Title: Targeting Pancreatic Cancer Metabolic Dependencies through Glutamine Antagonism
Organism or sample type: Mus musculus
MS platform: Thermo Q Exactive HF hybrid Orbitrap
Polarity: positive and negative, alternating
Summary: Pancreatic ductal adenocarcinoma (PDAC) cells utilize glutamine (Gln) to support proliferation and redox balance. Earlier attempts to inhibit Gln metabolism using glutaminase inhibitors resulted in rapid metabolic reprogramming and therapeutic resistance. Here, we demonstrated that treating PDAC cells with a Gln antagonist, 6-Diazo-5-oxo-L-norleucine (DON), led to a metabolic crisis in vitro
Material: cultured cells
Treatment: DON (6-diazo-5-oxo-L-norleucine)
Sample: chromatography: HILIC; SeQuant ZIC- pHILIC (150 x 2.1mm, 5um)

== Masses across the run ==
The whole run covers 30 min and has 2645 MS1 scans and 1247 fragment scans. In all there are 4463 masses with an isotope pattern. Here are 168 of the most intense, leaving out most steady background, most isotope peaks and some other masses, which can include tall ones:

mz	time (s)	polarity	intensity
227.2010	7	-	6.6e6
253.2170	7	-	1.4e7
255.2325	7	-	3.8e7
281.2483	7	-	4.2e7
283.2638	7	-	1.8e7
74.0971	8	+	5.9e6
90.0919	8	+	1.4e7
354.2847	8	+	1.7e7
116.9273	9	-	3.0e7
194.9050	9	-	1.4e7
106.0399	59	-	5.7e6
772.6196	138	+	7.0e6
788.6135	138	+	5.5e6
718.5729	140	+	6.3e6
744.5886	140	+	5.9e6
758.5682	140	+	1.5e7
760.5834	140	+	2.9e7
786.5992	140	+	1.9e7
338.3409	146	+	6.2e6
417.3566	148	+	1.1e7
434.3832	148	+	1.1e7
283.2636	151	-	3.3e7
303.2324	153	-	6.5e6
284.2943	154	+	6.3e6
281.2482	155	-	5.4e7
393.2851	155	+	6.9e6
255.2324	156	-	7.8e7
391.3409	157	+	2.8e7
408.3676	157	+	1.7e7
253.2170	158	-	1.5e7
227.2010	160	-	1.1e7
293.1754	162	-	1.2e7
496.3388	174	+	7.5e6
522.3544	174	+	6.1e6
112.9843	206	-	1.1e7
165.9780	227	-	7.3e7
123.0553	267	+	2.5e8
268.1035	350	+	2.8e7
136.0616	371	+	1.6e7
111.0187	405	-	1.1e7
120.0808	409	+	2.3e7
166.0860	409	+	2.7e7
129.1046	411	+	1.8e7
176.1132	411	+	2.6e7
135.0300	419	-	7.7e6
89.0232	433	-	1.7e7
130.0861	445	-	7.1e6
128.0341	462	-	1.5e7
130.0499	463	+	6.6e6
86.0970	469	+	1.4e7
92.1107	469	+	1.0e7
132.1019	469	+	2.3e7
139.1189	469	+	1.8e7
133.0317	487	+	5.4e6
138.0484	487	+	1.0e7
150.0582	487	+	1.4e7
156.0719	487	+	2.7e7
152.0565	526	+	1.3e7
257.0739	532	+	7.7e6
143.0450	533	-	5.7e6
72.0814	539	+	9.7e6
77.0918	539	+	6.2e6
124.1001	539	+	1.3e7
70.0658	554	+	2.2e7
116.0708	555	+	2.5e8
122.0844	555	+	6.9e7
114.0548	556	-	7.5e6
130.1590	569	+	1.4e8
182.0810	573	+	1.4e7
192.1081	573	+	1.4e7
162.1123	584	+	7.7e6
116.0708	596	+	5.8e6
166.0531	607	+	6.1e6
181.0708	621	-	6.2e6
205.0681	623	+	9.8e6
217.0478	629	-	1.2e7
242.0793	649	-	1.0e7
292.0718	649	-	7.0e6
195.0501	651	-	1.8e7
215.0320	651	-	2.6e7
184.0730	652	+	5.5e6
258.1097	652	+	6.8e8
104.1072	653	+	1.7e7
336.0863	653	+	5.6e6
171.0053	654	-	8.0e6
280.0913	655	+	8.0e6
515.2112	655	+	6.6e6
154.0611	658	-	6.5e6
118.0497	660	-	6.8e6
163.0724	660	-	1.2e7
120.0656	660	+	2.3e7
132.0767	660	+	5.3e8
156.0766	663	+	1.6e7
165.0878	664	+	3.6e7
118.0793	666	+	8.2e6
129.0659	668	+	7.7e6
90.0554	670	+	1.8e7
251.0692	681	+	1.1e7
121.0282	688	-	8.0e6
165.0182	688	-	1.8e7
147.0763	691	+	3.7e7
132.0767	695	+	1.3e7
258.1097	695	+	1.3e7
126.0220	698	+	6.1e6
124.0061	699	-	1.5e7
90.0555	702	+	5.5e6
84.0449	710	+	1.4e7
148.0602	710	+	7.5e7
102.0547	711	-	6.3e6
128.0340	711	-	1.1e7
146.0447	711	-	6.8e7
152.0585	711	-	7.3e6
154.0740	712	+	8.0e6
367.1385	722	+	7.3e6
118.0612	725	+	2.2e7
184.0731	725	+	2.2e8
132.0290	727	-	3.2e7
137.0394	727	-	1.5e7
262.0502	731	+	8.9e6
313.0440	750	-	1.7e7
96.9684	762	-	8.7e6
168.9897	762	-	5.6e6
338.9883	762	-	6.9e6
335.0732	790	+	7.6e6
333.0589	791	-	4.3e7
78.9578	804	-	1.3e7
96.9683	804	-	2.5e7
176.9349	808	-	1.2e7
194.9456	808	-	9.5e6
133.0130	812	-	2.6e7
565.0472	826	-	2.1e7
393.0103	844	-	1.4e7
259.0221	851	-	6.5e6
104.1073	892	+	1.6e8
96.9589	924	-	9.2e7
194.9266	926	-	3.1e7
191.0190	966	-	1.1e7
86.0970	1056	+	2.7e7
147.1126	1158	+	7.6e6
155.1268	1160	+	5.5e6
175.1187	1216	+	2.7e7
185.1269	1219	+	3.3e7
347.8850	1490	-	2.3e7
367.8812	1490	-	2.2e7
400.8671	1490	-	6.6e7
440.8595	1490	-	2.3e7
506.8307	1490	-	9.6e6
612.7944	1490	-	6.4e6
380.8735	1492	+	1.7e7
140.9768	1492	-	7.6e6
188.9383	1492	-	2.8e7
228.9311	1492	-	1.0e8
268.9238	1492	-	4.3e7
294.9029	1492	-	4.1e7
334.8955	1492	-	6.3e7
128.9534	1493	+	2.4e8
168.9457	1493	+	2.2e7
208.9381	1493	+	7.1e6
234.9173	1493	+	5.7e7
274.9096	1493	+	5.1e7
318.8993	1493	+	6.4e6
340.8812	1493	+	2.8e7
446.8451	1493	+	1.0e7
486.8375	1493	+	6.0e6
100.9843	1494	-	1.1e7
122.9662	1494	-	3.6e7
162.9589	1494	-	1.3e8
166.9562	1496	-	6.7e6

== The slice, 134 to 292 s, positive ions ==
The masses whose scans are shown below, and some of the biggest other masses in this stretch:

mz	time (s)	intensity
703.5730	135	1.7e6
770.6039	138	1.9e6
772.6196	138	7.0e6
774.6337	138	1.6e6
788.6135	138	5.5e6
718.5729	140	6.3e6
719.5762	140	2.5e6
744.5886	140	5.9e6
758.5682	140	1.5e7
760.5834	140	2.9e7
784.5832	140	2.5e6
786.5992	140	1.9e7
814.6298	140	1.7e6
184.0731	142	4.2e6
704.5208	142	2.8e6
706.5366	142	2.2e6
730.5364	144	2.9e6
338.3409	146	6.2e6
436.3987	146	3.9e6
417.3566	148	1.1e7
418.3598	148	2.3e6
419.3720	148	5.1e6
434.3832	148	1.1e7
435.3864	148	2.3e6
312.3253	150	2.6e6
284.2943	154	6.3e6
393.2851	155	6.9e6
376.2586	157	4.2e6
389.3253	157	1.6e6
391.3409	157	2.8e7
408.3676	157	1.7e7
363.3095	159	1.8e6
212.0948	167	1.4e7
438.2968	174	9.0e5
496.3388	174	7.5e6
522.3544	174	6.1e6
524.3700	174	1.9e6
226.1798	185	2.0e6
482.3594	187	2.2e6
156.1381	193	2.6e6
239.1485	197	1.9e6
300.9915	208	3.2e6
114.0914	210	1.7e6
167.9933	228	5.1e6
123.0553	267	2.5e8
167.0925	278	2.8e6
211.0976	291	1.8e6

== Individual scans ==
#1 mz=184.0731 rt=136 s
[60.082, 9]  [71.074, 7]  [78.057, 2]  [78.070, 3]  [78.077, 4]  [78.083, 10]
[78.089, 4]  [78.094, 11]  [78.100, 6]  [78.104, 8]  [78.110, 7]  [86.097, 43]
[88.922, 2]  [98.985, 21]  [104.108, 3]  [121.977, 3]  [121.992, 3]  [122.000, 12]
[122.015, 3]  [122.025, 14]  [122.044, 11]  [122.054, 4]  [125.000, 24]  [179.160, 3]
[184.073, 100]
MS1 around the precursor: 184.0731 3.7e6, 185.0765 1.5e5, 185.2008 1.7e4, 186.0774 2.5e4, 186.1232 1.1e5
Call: Ion formula C5H15NO4P+; adduct and structure open. Possibly formed in the source. Estimated probability 0.98.
Assigned peaks: 184.073 = C5H15NO4P+ (precursor); 125.000 = C2H6O4P+; 104.108 = C5H14NO+; 98.985 = H4O4P+; 86.097 = C5H12N+; 60.082 = C3H10N+

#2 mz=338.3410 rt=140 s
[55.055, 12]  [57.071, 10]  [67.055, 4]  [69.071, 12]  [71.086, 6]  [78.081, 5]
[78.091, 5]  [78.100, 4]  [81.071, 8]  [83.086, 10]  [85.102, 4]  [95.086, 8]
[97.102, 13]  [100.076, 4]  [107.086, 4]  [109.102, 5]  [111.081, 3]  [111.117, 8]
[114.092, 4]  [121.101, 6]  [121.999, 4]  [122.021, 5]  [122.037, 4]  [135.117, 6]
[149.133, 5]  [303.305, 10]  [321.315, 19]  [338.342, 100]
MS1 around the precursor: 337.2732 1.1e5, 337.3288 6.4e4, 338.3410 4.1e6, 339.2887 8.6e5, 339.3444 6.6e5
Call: Ion formula C22H44NO+; adduct and structure open. Estimated probability 1.00. Class: Fatty Acyls.
Assigned peaks: 338.342 = C22H44NO+ (precursor); 149.133 = C11H17+; 135.117 = C10H15+; 121.101 = C9H13+; 114.092 = C6H12NO+; 111.117 = C8H15+; 111.081 = C7H11O+; 109.102 = C8H13+; 107.086 = C8H11+; 100.076 = C5H10NO+; 97.102 = C7H13+; 95.086 = C7H11+; 85.102 = C6H13+; 83.086 = C6H11+; 81.071 = C6H9+; 71.086 = C5H11+; 69.071 = C5H9+; 67.055 = C5H7+; 57.071 = C4H9+; 55.055 = C4H7+

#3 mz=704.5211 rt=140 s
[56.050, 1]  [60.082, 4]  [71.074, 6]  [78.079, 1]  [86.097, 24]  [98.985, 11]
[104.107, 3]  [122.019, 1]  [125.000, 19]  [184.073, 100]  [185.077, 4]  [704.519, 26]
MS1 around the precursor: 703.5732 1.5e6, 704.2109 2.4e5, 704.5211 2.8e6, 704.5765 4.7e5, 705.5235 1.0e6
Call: Level 3: PC 30:1 | C38H74NO8P | [M+H]+.
Assigned peaks: 704.519 = C38H75NO8P+ (precursor); 184.073 = C5H15NO4P+; 125.000 = C2H6O4P+; 98.985 = H4O4P+; 86.097 = C5H12N+

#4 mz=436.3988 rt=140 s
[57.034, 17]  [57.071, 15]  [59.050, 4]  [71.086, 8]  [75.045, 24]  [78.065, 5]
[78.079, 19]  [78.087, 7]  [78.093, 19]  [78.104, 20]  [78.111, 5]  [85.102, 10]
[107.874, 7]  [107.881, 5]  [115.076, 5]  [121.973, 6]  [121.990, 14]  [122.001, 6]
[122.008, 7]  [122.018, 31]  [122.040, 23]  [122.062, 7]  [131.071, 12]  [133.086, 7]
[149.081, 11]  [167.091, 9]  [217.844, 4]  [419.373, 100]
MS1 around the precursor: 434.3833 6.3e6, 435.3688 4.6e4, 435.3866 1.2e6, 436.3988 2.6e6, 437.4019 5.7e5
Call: Ion formula C24H54NO5+; adduct and structure open. Another ion of the same compound would help confirm this.

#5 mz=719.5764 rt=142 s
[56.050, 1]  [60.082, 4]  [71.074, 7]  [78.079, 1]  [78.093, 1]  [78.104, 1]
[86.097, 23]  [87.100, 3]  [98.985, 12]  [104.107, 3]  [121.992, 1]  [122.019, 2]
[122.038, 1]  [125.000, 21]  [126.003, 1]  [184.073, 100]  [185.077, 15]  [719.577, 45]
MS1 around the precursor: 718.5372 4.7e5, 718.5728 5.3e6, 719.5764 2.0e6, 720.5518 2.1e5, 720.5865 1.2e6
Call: [M+H]+ of PC O-32:1, C40H80NO7P. What was isolated is the M+1 isotope of that ion. Estimated probability 0.91.

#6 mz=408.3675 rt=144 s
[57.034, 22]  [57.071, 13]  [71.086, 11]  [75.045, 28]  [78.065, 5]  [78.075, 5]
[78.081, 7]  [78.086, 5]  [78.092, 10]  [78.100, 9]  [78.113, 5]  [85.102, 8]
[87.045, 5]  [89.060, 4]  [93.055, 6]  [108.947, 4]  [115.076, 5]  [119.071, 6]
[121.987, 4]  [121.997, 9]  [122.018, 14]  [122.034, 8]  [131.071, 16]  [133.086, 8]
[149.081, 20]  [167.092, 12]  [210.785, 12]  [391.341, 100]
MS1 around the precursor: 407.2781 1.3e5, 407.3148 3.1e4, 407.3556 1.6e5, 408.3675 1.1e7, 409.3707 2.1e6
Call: By mass alone: 119.071 C5H11O3+, 93.055 C3H9O3+, 87.045 C4H7O2+, 85.102 C6H13+, 75.045 C3H7O2+, 71.086 C5H11+, 57.071 C4H9+, 57.034 C3H5O+. No confident formula. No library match.

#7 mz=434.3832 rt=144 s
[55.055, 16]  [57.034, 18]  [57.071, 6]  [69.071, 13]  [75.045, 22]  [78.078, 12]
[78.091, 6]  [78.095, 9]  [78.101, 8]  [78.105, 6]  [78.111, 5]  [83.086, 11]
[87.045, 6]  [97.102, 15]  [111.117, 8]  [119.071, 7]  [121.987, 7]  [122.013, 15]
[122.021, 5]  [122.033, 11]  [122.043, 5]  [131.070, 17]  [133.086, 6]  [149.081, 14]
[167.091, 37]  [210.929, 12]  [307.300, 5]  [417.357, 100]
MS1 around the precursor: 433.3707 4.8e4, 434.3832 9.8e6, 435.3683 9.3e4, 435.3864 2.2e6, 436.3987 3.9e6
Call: Likely formula C24H48O5 ([M+NH4]+, ion C24H52NO5+). Another ion of the same compound would help confirm this. Estimated probability 0.77.
Assigned peaks: 307.300 = C21H39O+; 167.091 = C6H15O5+; 149.081 = C6H13O4+; 131.070 = C6H11O3+; 119.071 = C5H11O3+; 111.117 = C8H15+; 97.102 = C7H13+; 87.045 = C4H7O2+; 83.086 = C6H11+; 75.045 = C3H7O2+; 69.071 = C5H9+; 57.071 = C4H9+; 57.034 = C3H5O+; 55.055 = C4H7+

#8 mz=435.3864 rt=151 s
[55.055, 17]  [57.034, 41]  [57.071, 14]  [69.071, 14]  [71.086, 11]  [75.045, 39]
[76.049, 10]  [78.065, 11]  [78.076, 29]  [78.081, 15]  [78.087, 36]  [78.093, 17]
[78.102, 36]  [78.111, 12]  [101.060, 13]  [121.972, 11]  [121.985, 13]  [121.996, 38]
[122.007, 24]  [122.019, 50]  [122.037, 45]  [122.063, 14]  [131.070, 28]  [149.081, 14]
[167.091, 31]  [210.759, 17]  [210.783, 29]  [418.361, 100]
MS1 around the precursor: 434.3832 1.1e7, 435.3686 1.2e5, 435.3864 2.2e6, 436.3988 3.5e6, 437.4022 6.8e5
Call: Ion formula probably C24H52NO5+. What was isolated is the M+1 isotope of that ion.

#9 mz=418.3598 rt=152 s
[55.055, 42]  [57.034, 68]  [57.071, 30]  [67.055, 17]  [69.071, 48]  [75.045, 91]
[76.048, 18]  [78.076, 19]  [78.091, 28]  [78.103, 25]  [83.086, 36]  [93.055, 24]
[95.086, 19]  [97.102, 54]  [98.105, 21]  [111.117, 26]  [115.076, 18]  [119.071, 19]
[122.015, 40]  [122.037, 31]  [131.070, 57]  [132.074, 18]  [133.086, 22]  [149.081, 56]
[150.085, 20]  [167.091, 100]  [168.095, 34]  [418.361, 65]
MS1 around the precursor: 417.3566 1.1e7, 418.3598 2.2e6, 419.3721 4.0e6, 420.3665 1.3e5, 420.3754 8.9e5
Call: Likely formula C24H48O5 ([M+H]+, ion C24H49O5+). What was isolated is the M+1 isotope of that ion. Estimated probability 0.79.

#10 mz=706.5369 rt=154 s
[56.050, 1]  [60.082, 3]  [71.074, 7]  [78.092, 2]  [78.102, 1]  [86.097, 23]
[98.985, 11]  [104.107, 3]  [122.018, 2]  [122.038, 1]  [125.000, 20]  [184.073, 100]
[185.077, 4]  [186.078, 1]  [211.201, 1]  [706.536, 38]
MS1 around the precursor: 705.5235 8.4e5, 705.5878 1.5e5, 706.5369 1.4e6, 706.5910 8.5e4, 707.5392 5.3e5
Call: Level 3: PC 30:0 | C38H76NO8P | [M+H]+. Only the total of carbons and double bonds is known.
Assigned peaks: 706.536 = C38H77NO8P+ (precursor); 184.073 = C5H15NO4P+; 125.000 = C2H6O4P+; 98.985 = H4O4P+; 86.097 = C5H12N+

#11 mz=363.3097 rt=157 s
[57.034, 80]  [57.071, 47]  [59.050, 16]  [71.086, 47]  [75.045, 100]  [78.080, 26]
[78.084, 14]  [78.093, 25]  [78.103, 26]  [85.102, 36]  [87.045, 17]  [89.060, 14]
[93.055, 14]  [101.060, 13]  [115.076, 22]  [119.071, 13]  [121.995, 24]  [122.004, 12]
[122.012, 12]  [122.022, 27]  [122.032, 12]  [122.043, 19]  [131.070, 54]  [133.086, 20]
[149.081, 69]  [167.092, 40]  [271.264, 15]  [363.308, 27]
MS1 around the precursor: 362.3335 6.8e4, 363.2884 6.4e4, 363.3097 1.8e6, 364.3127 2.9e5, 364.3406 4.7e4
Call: Likely formula C20H42O5 ([M+H]+, ion C20H43O5+). Estimated probability 0.83. Class: Glycerolipids.
Chance of each structure for C20H42O5 [M+H]+: 3-(2-hydroxy-3-tetradecoxypropoxy)propane-1,2-diol, CCCCCCCCCCCCCCOCC(O)COCC(O)CO, p=0.50; other, p=0.50
Assigned peaks: 363.308 = C20H43O5+ (precursor); 271.264 = C17H35O2+; 167.092 = C6H15O5+; 149.081 = C6H13O4+; 131.070 = C6H11O3+; 119.071 = C5H11O3+; 115.076 = C6H11O2+; 101.060 = C5H9O2+; 93.055 = C3H9O3+; 87.045 = C4H7O2+; 85.102 = C6H13+; 75.045 = C3H7O2+; 71.086 = C5H11+; 59.050 = C3H7O+; 57.071 = C4H9+; 57.034 = C3H5O+

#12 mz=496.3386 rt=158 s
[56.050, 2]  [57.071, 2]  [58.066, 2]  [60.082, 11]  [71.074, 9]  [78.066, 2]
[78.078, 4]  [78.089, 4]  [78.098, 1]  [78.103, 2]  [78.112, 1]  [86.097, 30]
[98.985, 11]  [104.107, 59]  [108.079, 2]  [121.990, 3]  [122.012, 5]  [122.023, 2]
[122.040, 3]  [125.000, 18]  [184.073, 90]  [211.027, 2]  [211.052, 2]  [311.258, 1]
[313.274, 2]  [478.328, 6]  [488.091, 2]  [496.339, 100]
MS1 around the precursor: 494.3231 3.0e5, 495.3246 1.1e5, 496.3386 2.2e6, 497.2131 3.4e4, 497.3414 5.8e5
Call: [M+H]+ of LPC 16:0, C24H50NO7P (rule-based lipid annotation). The spectrum gives chain length, not branching or attachment site.
Assigned peaks: 496.339 = C24H51NO7P+ (precursor); 184.073 = C5H15NO4P+; 125.000 = C2H6O4P+; 104.107 = C5H14NO+; 98.985 = H4O4P+; 86.097 = C5H12N+; 60.082 = C3H10N+

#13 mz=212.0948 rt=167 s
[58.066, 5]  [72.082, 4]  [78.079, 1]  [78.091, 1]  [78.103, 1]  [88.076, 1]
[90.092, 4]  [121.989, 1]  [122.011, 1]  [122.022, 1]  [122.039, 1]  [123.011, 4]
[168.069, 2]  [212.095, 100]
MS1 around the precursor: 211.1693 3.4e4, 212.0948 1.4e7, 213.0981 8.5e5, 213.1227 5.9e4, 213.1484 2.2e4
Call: Ion formula C7H18NO4S+; adduct and structure open. Estimated probability 1.00. Class: Organic sulfonic acids and derivatives.
Assigned peaks: 212.095 = C7H18NO4S+ (precursor); 168.069 = C5H14NO3S+; 123.011 = C3H7O3S+; 90.092 = C4H12NO+; 88.076 = C4H10NO+; 72.082 = C4H10N+; 58.066 = C3H8N+

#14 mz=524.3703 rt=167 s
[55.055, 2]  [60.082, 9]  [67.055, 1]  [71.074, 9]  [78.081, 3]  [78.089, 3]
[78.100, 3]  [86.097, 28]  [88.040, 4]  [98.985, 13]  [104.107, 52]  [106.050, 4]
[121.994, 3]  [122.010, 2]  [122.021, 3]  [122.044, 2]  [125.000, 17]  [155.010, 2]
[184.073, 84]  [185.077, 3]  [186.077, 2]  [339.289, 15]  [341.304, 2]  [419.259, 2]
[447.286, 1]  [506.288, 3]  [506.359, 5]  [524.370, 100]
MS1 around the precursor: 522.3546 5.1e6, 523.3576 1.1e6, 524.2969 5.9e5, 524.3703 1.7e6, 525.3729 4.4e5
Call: Level 3: LPC 18:0 | C26H54NO7P | [M+H]+. Branching and the place of the chain on the backbone are not determined.
Assigned peaks: 524.370 = C26H55NO7P+ (precursor); 184.073 = C5H15NO4P+; 125.000 = C2H6O4P+; 106.050 = C3H8NO3+; 104.107 = C5H14NO+; 98.985 = H4O4P+; 88.040 = C3H6NO2+; 86.097 = C5H12N+; 60.082 = C3H10N+

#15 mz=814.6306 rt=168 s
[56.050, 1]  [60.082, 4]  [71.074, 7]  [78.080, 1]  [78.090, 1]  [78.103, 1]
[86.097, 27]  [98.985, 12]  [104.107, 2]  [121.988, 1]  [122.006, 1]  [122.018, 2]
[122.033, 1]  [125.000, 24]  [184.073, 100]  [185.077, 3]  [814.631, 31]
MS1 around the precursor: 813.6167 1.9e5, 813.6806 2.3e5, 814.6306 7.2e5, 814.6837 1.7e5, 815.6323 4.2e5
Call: [M+H]+ of PC 38:2, C46H88NO8P (rule-based lipid annotation). Only the total of carbons and double bonds is known.
Assigned peaks: 814.631 = C46H89NO8P+ (precursor); 184.073 = C5H15NO4P+; 125.000 = C2H6O4P+; 98.985 = H4O4P+; 86.097 = C5H12N+; 60.082 = C3H10N+

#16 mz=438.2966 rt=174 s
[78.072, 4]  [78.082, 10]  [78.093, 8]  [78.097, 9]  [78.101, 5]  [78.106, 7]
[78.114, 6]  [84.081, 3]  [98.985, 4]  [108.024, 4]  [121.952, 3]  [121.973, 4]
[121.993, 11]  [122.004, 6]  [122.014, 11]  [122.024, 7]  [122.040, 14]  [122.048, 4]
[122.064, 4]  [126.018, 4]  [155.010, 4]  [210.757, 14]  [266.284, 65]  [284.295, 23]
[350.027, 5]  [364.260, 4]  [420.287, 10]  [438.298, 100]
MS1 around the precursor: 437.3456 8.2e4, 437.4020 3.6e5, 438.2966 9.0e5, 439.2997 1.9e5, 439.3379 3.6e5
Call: Ion formula C21H45NO6P+; adduct and structure open.

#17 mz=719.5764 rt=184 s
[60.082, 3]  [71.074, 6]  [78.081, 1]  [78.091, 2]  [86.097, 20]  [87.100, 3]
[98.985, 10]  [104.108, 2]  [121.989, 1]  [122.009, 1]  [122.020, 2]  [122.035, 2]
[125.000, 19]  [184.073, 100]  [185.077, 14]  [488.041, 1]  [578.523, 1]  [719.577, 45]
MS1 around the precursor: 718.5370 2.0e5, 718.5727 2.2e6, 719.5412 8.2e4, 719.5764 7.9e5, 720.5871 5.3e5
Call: [M+H]+ of PC O-32:1, C40H80NO7P. What was isolated is the M+1 isotope of that ion. Estimated probability 0.91.

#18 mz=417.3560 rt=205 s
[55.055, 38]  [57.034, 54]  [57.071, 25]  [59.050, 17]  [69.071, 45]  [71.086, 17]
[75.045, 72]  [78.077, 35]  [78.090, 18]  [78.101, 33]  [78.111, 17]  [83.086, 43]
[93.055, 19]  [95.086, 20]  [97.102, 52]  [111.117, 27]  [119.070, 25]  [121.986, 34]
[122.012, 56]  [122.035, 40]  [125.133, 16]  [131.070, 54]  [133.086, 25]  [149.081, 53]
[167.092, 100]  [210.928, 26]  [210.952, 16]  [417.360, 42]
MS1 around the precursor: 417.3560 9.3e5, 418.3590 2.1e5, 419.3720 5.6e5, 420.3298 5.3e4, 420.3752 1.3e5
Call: This mass peaks at the same time as that of scan 7, and together they fit one molecule, C24H48O5, as [M+NH4]+ there and [M+H]+ here. That would make the ion C24H49O5+.
Chance of each structure for C24H48O5 [M+H]+: CCCCCCCCC=CCCCCCCCCOCC(O)COCC(O)CO, p=0.44; CCCCCCCCC=CCCCCCCCCOC(CO)COCC(O)CO, p=0.12; other, p=0.44
Assigned peaks: 417.360 = C24H49O5+ (precursor); 167.092 = C6H15O5+; 131.070 = C6H11O3+; 125.133 = C9H17+; 119.070 = C5H11O3+; 111.117 = C8H15+; 97.102 = C7H13+; 95.086 = C7H11+; 93.055 = C3H9O3+; 83.086 = C6H11+; 75.045 = C3H7O2+; 71.086 = C5H11+; 69.071 = C5H9+; 59.050 = C3H7O+; 57.071 = C4H9+; 57.034 = C3H5O+; 55.055 = C4H7+

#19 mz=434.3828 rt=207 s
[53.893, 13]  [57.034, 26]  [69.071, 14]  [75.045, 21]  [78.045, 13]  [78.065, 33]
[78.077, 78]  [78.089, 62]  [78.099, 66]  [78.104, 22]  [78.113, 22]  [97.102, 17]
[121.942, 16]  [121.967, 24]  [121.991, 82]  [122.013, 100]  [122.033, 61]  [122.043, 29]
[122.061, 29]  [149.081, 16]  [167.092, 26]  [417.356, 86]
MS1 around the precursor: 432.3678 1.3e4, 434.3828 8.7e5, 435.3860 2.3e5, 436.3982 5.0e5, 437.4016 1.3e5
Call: Ion formula probably C24H52NO5+. Another ion of the same compound would help confirm this. Much of the strong signal is not assigned to this ion.

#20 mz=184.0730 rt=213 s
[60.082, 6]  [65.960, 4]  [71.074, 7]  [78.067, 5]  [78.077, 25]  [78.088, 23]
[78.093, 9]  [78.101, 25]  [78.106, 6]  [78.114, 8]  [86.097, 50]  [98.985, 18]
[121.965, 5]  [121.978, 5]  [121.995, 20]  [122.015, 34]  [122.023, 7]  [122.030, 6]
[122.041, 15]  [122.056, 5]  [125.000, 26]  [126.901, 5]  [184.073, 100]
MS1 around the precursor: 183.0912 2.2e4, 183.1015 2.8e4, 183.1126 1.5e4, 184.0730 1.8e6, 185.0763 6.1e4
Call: This mass peaks at the same time as that of scan 3, which has this ion among its fragments, so it may be a piece broken off in the ion source. Without that clue: Ion formula C5H15NO4P+; adduct and structure open. Possibly formed in the source.

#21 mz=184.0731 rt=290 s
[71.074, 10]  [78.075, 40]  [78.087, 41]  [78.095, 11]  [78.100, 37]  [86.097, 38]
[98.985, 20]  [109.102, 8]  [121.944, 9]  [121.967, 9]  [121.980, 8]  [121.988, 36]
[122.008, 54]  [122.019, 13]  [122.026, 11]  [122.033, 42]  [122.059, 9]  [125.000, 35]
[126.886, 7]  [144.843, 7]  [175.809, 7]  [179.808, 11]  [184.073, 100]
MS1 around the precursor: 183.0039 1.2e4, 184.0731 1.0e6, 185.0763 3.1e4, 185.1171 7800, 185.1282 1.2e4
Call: This mass peaks at the same time as that of scan 3, which has this ion among its fragments, so it may be a piece broken off in the ion source. From this scan alone: Ion formula C5H15NO4P+; adduct and structure open. Possibly formed in the source. Much of the strong signal is not assigned to this ion.

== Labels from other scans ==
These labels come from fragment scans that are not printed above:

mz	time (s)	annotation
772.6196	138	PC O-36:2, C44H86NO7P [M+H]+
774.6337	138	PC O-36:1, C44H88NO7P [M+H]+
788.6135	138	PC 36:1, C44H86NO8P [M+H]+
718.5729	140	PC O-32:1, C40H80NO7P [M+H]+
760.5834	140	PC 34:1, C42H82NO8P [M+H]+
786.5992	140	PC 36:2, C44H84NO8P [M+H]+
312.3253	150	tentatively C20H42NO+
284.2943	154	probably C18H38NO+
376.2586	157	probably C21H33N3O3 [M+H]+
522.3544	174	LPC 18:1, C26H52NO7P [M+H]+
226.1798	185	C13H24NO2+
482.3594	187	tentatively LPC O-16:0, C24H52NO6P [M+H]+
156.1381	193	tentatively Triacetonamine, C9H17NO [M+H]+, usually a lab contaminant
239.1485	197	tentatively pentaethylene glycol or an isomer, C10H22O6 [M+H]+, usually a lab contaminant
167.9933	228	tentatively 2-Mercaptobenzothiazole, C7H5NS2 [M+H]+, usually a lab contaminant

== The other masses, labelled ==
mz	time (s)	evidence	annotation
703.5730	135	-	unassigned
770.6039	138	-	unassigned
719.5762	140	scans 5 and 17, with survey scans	probably an isotope peak of 718.5729
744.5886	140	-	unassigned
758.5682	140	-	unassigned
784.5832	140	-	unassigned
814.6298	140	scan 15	PC 38:2, C46H88NO8P [M+H]+
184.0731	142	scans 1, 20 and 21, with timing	C5H15NO4P+, probably an in-source fragment of the molecule that gives 704.5208 (PC 30:1)
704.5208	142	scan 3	PC 30:1, C38H74NO8P [M+H]+
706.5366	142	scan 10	PC 30:0, C38H76NO8P [M+H]+
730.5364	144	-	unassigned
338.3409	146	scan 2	C22H44NO+
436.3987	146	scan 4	probably C24H54NO5+
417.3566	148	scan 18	probably C24H48O5 [M+H]+
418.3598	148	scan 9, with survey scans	probably an isotope peak of 417.3566
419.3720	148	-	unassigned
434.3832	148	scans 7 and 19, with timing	probably [M+NH4]+ of the molecule that gives 417.3566 (C24H48O5)
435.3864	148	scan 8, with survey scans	probably an isotope peak of 434.3832
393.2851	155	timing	probably [M+NH4]+ of the molecule that gives 376.2586 (C21H33N3O3)
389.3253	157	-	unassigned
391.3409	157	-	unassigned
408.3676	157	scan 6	unassigned
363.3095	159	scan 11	probably C20H42O5 [M+H]+
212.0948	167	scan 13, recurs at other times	C7H18NO4S+ (perhaps background, or a peak's tail)
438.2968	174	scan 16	probably C21H45NO6P+
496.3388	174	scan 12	LPC 16:0, C24H50NO7P [M+H]+
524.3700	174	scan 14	LPC 18:0, C26H54NO7P [M+H]+
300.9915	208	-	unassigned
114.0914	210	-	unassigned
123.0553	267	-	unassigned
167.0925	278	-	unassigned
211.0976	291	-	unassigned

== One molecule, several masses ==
- At 142 s, 2 masses probably come from one molecule, PC 30:1 (C38H74NO8P): 704.5208 [M+H]+ and 184.0731 fragment.
- At 148 s, 2 masses probably come from one molecule, C24H48O5: 417.3566 [M+H]+ and 434.3832 [M+NH4]+.
- At 157 s, 2 masses probably come from one molecule, C21H33N3O3: 376.2586 [M+H]+ and 393.2851 [M+NH4]+.